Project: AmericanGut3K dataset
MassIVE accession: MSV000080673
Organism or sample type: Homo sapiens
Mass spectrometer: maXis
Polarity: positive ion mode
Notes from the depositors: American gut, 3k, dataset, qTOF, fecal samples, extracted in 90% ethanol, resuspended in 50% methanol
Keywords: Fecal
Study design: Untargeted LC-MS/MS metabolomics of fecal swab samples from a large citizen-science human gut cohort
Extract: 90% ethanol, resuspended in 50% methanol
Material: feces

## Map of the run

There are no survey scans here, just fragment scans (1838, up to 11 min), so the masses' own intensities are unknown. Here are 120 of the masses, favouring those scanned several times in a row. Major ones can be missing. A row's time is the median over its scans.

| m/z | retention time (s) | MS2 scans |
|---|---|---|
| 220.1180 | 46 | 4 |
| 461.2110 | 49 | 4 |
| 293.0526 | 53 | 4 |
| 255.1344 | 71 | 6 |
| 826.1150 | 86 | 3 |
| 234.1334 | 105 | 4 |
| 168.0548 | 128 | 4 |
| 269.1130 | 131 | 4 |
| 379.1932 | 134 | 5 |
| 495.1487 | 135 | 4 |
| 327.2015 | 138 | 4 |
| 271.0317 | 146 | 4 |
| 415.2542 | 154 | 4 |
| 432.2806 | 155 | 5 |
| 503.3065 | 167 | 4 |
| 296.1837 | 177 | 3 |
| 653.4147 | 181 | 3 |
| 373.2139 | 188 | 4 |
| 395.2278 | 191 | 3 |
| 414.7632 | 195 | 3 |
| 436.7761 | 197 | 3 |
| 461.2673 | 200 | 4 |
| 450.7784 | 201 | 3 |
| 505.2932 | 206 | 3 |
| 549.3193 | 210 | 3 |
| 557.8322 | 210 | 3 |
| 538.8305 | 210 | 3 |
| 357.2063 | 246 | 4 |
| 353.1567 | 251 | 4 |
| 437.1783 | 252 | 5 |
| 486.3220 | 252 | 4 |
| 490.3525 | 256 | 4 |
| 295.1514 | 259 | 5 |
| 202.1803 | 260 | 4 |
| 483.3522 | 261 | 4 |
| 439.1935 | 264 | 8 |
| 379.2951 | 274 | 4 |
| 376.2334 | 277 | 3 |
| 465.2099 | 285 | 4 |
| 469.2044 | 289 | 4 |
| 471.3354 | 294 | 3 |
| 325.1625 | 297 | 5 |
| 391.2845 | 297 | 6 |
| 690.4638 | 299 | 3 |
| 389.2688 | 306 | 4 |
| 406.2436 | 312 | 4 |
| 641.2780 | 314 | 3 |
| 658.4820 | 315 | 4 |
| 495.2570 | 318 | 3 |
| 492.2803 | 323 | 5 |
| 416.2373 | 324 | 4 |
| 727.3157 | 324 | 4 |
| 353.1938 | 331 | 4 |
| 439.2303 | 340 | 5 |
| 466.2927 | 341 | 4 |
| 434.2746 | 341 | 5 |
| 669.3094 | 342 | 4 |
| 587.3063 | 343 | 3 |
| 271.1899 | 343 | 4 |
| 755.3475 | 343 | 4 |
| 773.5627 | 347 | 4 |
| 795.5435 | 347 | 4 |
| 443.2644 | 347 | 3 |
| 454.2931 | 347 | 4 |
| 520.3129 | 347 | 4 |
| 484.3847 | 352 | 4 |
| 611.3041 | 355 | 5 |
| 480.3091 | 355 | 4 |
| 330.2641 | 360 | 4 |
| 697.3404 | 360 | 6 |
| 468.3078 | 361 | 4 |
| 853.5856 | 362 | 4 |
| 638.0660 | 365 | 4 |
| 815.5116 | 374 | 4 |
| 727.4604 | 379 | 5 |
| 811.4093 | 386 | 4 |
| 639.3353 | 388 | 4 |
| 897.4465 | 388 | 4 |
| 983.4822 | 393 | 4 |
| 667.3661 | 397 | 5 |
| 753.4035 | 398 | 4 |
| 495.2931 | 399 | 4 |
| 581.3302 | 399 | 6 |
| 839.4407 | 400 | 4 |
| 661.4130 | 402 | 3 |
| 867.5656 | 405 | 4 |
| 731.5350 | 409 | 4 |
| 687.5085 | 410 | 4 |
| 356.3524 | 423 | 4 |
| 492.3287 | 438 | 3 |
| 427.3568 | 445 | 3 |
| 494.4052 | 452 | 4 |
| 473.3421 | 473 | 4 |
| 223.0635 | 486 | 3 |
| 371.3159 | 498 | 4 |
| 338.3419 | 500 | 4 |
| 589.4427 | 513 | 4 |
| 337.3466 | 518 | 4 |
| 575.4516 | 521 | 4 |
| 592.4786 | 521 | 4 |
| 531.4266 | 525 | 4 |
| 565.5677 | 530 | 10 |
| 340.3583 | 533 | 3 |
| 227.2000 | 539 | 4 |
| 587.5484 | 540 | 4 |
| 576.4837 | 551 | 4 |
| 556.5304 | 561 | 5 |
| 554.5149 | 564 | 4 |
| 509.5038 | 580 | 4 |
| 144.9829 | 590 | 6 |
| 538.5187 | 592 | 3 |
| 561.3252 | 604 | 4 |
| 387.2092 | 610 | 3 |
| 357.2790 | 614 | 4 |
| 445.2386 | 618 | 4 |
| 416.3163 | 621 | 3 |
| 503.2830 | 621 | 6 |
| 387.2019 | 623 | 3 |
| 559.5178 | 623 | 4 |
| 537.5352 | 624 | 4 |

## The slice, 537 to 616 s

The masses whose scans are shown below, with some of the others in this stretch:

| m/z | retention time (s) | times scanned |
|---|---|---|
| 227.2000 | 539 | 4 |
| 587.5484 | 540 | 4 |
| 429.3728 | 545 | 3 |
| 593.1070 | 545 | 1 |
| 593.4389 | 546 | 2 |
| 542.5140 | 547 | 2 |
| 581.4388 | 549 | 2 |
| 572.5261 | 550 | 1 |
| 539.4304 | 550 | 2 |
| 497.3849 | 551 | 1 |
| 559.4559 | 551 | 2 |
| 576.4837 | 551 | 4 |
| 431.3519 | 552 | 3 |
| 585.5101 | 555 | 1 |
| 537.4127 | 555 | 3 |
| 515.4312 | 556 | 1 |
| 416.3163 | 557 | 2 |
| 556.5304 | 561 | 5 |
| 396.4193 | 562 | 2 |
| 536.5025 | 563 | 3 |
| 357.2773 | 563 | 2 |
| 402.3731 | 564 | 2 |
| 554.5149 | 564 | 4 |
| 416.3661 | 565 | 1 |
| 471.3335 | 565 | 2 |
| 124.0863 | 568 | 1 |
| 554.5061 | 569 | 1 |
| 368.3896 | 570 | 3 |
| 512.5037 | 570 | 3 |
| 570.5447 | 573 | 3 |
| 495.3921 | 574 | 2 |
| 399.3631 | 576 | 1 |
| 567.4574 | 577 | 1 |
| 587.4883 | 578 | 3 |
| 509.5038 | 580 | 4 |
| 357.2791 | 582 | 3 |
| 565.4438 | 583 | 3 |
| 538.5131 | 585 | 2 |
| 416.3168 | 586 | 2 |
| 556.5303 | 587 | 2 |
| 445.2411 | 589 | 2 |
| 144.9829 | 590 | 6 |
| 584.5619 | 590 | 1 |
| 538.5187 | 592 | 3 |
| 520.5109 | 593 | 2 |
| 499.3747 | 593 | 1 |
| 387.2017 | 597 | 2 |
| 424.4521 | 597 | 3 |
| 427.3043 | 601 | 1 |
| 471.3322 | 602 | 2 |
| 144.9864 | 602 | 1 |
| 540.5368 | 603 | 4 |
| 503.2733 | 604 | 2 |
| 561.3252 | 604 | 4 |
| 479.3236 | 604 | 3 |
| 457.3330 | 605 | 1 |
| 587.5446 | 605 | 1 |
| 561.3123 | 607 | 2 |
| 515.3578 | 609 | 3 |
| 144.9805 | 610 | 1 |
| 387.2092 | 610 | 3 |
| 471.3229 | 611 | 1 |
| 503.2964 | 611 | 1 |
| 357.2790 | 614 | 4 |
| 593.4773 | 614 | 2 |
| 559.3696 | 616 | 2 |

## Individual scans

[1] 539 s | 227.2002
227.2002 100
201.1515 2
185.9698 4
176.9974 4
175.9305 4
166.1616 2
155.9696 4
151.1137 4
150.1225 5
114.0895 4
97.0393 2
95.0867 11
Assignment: Best ion formula, uncertain: C14H27O2+.

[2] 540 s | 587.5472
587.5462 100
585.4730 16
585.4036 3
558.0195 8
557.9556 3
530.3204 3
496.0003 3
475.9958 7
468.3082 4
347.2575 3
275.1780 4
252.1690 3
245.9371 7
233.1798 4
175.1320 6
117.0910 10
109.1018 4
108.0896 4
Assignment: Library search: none. No confident formula. Low-mass fragments fit 109.1018 C8H13+.

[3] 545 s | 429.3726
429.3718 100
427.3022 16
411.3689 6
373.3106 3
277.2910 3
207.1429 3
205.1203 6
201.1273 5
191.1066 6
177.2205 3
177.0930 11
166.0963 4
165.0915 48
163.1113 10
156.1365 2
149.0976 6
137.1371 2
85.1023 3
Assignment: Composition C29H49O2+; not identified further. A better scan would help confirm this. (p = 0.97)

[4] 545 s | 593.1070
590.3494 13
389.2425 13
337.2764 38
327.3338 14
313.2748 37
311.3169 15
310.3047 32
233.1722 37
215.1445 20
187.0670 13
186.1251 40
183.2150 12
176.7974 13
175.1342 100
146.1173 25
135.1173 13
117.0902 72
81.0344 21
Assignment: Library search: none. No confident formula. Low-mass fragments fit 135.1173 C10H15+, 81.0344 C5H5O+.

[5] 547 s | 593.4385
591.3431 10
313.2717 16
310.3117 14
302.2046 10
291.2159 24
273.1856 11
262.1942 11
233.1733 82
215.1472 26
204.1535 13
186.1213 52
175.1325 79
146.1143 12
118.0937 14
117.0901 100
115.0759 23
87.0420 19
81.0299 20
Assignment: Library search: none. No confident formula. Low-mass fragments fit 115.0759 C6H11O2+.

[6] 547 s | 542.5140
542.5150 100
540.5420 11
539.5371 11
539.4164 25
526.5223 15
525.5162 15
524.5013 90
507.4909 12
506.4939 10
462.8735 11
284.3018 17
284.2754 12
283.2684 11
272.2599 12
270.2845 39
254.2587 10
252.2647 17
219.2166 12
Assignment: Assigned ions: 524.5013 C33H66NO3+, 506.4939 C33H64NO2+, 272.2599 C16H34NO2+. Likely the lipid Cer 33:0;O3 (C33H67NO4, [M+H]+).

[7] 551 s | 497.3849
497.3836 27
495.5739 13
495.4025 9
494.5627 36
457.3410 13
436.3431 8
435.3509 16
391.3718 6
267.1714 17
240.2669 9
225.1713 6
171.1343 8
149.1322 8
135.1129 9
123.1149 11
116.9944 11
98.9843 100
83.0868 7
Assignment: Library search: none. No confident formula. Low-mass fragments fit 149.1322 C11H17+.

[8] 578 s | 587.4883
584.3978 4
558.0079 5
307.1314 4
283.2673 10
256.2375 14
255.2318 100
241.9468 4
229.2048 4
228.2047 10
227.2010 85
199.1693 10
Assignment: Best ion formula, uncertain: C34H67O7+. A better scan would help confirm this. (p = 0.81)

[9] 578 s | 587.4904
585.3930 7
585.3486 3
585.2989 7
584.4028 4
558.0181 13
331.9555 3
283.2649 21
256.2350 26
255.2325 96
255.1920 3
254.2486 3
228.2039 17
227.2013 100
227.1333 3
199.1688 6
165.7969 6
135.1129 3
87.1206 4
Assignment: Best ion formula, uncertain: C34H67O7+. A better scan would help confirm this. (p = 0.86)

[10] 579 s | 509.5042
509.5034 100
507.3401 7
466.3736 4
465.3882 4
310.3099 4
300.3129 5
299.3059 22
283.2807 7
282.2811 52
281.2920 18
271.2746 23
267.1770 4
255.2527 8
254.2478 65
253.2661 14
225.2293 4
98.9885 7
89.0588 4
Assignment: Best ion formula, uncertain: C32H65N2O2+. A better scan would help confirm this.

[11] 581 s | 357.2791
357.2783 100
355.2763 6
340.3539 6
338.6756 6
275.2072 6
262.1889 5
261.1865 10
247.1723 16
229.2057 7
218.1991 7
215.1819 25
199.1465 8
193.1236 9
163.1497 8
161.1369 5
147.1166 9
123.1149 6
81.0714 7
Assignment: Composition C24H37O2+; not identified further. A better scan would help confirm this.

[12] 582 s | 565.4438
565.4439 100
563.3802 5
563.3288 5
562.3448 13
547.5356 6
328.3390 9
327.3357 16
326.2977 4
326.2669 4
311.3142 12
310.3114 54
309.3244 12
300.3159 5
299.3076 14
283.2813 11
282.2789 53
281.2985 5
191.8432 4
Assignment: Best ion formula, uncertain: C32H62NaO6+. Another ion of the same compound would help confirm this. Some main peaks are unassigned, so the spectrum may be mixed.

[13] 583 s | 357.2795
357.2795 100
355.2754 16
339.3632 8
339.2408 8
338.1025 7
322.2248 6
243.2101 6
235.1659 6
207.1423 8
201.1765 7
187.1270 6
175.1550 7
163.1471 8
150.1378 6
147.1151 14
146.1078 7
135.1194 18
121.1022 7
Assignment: Composition C24H37O2+; not identified further. A better scan would help confirm this.

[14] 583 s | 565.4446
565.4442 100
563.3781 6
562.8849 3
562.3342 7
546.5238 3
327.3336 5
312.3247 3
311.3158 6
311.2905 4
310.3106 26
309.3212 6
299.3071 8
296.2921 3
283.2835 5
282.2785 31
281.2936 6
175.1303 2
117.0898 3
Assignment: Best ion formula, uncertain: C32H62NaO6+. Another ion of the same compound would help confirm this.

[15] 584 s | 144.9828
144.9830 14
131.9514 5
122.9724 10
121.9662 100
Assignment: Composition C5H2N2NaS+; not identified further. Some main peaks are unassigned, so the spectrum may be mixed.

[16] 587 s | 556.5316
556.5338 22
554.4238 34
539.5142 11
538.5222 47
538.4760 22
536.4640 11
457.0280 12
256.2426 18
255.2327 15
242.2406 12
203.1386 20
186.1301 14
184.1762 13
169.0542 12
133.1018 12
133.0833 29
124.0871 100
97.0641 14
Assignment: Assigned product ions: 538.5222 C34H68NO3+, 255.2327 C16H31O2+, 97.0641 C6H9O+. Best ion formula, uncertain: C34H70NO4+.

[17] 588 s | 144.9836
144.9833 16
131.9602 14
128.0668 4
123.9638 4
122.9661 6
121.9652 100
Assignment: Best ion formula, uncertain: C5H2N2NaS+. A better scan would help confirm this. Some main peaks are unassigned, so the spectrum may be mixed.

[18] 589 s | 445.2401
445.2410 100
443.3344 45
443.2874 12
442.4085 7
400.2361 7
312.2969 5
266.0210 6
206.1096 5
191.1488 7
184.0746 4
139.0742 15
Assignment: Best ion formula, uncertain: C27H30FN4O+. A better scan would help confirm this.

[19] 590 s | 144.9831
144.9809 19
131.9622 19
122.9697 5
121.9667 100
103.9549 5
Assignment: Best ion formula, uncertain: C5H2N2NaS+. This spectrum alone may not be enough to confirm it. Some main peaks are unassigned, so the spectrum may be mixed.

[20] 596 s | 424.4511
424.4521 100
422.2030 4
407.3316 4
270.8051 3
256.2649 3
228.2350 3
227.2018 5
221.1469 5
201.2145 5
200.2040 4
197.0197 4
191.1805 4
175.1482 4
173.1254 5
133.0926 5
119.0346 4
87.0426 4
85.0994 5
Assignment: Best ion formula, uncertain: C28H58NO+. A better scan would help confirm this.

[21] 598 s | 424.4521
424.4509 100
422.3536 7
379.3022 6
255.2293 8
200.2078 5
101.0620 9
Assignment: Best ion formula, uncertain: C28H58NO+. A better scan would help confirm this.

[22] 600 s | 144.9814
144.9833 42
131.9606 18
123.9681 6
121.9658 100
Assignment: Reads as inorganic or metal-containing ion. (p = 0.80)

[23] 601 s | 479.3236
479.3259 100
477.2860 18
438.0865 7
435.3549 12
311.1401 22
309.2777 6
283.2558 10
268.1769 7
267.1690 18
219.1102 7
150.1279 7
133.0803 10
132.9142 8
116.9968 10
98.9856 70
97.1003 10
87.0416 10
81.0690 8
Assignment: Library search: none. No confident formula. Low-mass fragments fit 150.1279 C10H16N+, 97.1003 C7H13+.

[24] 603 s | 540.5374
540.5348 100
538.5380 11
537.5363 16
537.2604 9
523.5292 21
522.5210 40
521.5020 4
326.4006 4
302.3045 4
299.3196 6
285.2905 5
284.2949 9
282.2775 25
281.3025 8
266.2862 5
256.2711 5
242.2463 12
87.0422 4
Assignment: Fragments: 302.3045 C18H40NO2+, 284.2949 C18H38NO+, 282.2775 C18H36NO+. Best ion formula, uncertain: C34H70NO3+.

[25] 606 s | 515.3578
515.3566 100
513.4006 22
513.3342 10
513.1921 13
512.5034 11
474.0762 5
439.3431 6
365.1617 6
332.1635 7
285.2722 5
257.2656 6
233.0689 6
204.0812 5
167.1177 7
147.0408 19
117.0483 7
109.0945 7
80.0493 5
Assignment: Best ion formula, uncertain: C28H51O8+. A better scan would help confirm this.

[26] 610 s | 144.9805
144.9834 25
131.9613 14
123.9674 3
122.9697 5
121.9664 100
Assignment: Reads as inorganic or metal-containing ion. (p = 0.80)

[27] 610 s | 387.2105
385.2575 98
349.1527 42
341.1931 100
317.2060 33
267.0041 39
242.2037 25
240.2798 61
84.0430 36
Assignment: Best ion formula, uncertain: C22H31N2O2S+. A better scan would help confirm this.

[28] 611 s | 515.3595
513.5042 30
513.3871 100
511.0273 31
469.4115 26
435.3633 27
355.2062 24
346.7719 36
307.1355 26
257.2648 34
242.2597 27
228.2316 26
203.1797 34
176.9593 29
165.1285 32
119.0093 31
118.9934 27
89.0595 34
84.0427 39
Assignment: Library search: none. No confident formula. Low-mass fragments fit 165.1285 C11H17O+, 89.0595 C4H9O2+.

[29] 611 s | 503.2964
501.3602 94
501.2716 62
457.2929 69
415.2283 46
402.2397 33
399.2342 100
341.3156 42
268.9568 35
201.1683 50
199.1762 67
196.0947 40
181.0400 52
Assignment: Best ion formula, uncertain: C27H44NaO7+. A better scan would help confirm this.

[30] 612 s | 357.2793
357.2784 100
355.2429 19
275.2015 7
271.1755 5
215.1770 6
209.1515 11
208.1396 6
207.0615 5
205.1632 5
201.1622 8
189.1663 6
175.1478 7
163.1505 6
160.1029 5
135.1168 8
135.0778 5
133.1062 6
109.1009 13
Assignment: Assigned ions: 275.2015 C18H27O2+, 175.1478 C13H19+, 135.1168 C10H15+, 109.1009 C8H13+. Best ion formula, uncertain: C24H37O2+.

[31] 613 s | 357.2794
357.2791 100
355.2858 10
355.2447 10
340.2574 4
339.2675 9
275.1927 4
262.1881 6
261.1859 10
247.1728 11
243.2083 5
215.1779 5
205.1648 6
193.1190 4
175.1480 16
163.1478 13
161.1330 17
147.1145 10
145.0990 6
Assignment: Assigned product ions: 175.1480 C13H19+, 163.1478 C12H19+, 161.1330 C12H17+. Composition C24H37O2+; not identified further.

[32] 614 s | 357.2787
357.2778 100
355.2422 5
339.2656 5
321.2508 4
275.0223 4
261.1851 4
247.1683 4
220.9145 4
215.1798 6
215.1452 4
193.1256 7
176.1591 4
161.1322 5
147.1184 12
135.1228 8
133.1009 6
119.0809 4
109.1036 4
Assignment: Assigned ions: 261.1851 C17H25O2+, 215.1798 C16H23+, 161.1322 C12H17+. Composition C24H37O2+; not identified further.

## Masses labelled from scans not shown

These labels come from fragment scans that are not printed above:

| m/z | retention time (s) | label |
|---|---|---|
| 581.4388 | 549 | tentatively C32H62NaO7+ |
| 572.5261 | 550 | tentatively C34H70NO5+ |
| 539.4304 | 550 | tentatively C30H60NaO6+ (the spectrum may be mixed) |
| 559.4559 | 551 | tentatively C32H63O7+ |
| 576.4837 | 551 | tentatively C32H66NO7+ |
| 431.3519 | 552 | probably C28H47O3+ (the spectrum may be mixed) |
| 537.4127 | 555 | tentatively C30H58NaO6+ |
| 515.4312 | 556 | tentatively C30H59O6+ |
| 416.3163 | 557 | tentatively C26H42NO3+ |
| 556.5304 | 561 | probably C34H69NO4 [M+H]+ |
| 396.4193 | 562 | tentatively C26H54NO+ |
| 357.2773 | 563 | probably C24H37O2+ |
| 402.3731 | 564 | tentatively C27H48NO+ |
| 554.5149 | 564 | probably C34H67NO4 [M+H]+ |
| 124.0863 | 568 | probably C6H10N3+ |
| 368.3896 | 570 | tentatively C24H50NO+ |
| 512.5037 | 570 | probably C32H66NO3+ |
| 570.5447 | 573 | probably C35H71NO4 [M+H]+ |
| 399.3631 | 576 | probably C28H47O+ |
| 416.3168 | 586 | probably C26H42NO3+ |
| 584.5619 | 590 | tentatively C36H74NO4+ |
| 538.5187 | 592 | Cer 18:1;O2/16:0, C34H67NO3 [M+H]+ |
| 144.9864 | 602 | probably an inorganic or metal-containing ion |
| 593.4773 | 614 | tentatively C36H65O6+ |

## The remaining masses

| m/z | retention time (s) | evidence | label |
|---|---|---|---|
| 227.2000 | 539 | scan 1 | tentatively C14H27O2+ |
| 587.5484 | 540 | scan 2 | unknown |
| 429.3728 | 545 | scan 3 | probably C29H49O2+ |
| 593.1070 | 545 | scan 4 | unknown |
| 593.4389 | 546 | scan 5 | unknown |
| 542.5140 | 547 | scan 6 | likely Cer 33:0;O3, C33H67NO4 [M+H]+ |
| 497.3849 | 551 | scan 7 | unknown |
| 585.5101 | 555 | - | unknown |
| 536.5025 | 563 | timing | probably [M+H-H2O]+ of the molecule that gives 554.5149 (C34H67NO4) |
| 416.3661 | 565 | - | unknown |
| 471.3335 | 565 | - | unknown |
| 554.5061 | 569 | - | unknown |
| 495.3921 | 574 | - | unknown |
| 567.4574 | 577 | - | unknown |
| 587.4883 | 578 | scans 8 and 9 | tentatively C34H67O7+ |
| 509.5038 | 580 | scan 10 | tentatively C32H65N2O2+ |
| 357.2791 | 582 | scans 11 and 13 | probably C24H37O2+ |
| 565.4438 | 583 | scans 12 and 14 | tentatively C32H62NaO6+ (the spectrum may be mixed) |
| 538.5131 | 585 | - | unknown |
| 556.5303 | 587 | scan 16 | tentatively C34H70NO4+ |
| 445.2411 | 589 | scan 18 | tentatively C27H30FN4O+ |
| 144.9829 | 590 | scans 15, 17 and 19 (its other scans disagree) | probably C5H2N2NaS+ (the spectrum may be mixed) |
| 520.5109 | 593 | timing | probably [M+H-H2O]+ of the molecule that gives 538.5187 (Cer 18:1;O2/16:0) |
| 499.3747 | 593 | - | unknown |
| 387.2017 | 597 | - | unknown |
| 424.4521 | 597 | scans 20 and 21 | tentatively C28H58NO+ |
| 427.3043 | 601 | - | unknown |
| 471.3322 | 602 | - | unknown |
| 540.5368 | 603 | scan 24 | tentatively C34H70NO3+ |
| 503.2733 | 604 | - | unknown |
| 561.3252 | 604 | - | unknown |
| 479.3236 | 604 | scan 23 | unknown |
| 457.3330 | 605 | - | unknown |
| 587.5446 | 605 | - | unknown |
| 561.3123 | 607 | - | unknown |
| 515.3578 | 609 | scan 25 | tentatively C28H51O8+ |
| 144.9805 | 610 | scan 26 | probably an inorganic or metal-containing ion |
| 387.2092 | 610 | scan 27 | tentatively C22H31N2O2S+ |
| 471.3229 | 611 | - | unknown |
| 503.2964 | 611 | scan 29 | tentatively C27H44NaO7+ |
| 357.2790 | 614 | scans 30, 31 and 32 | tentatively C24H37O2+ |
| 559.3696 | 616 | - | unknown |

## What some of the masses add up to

- At 564 s, 2 masses probably come from one molecule, C34H67NO4: 554.5149 [M+H]+ and 536.5025 [M+H-H2O]+.
- At 592 s, 2 masses probably come from one molecule, Cer 18:1;O2/16:0 (C34H67NO3): 538.5187 [M+H]+ and 520.5109 [M+H-H2O]+.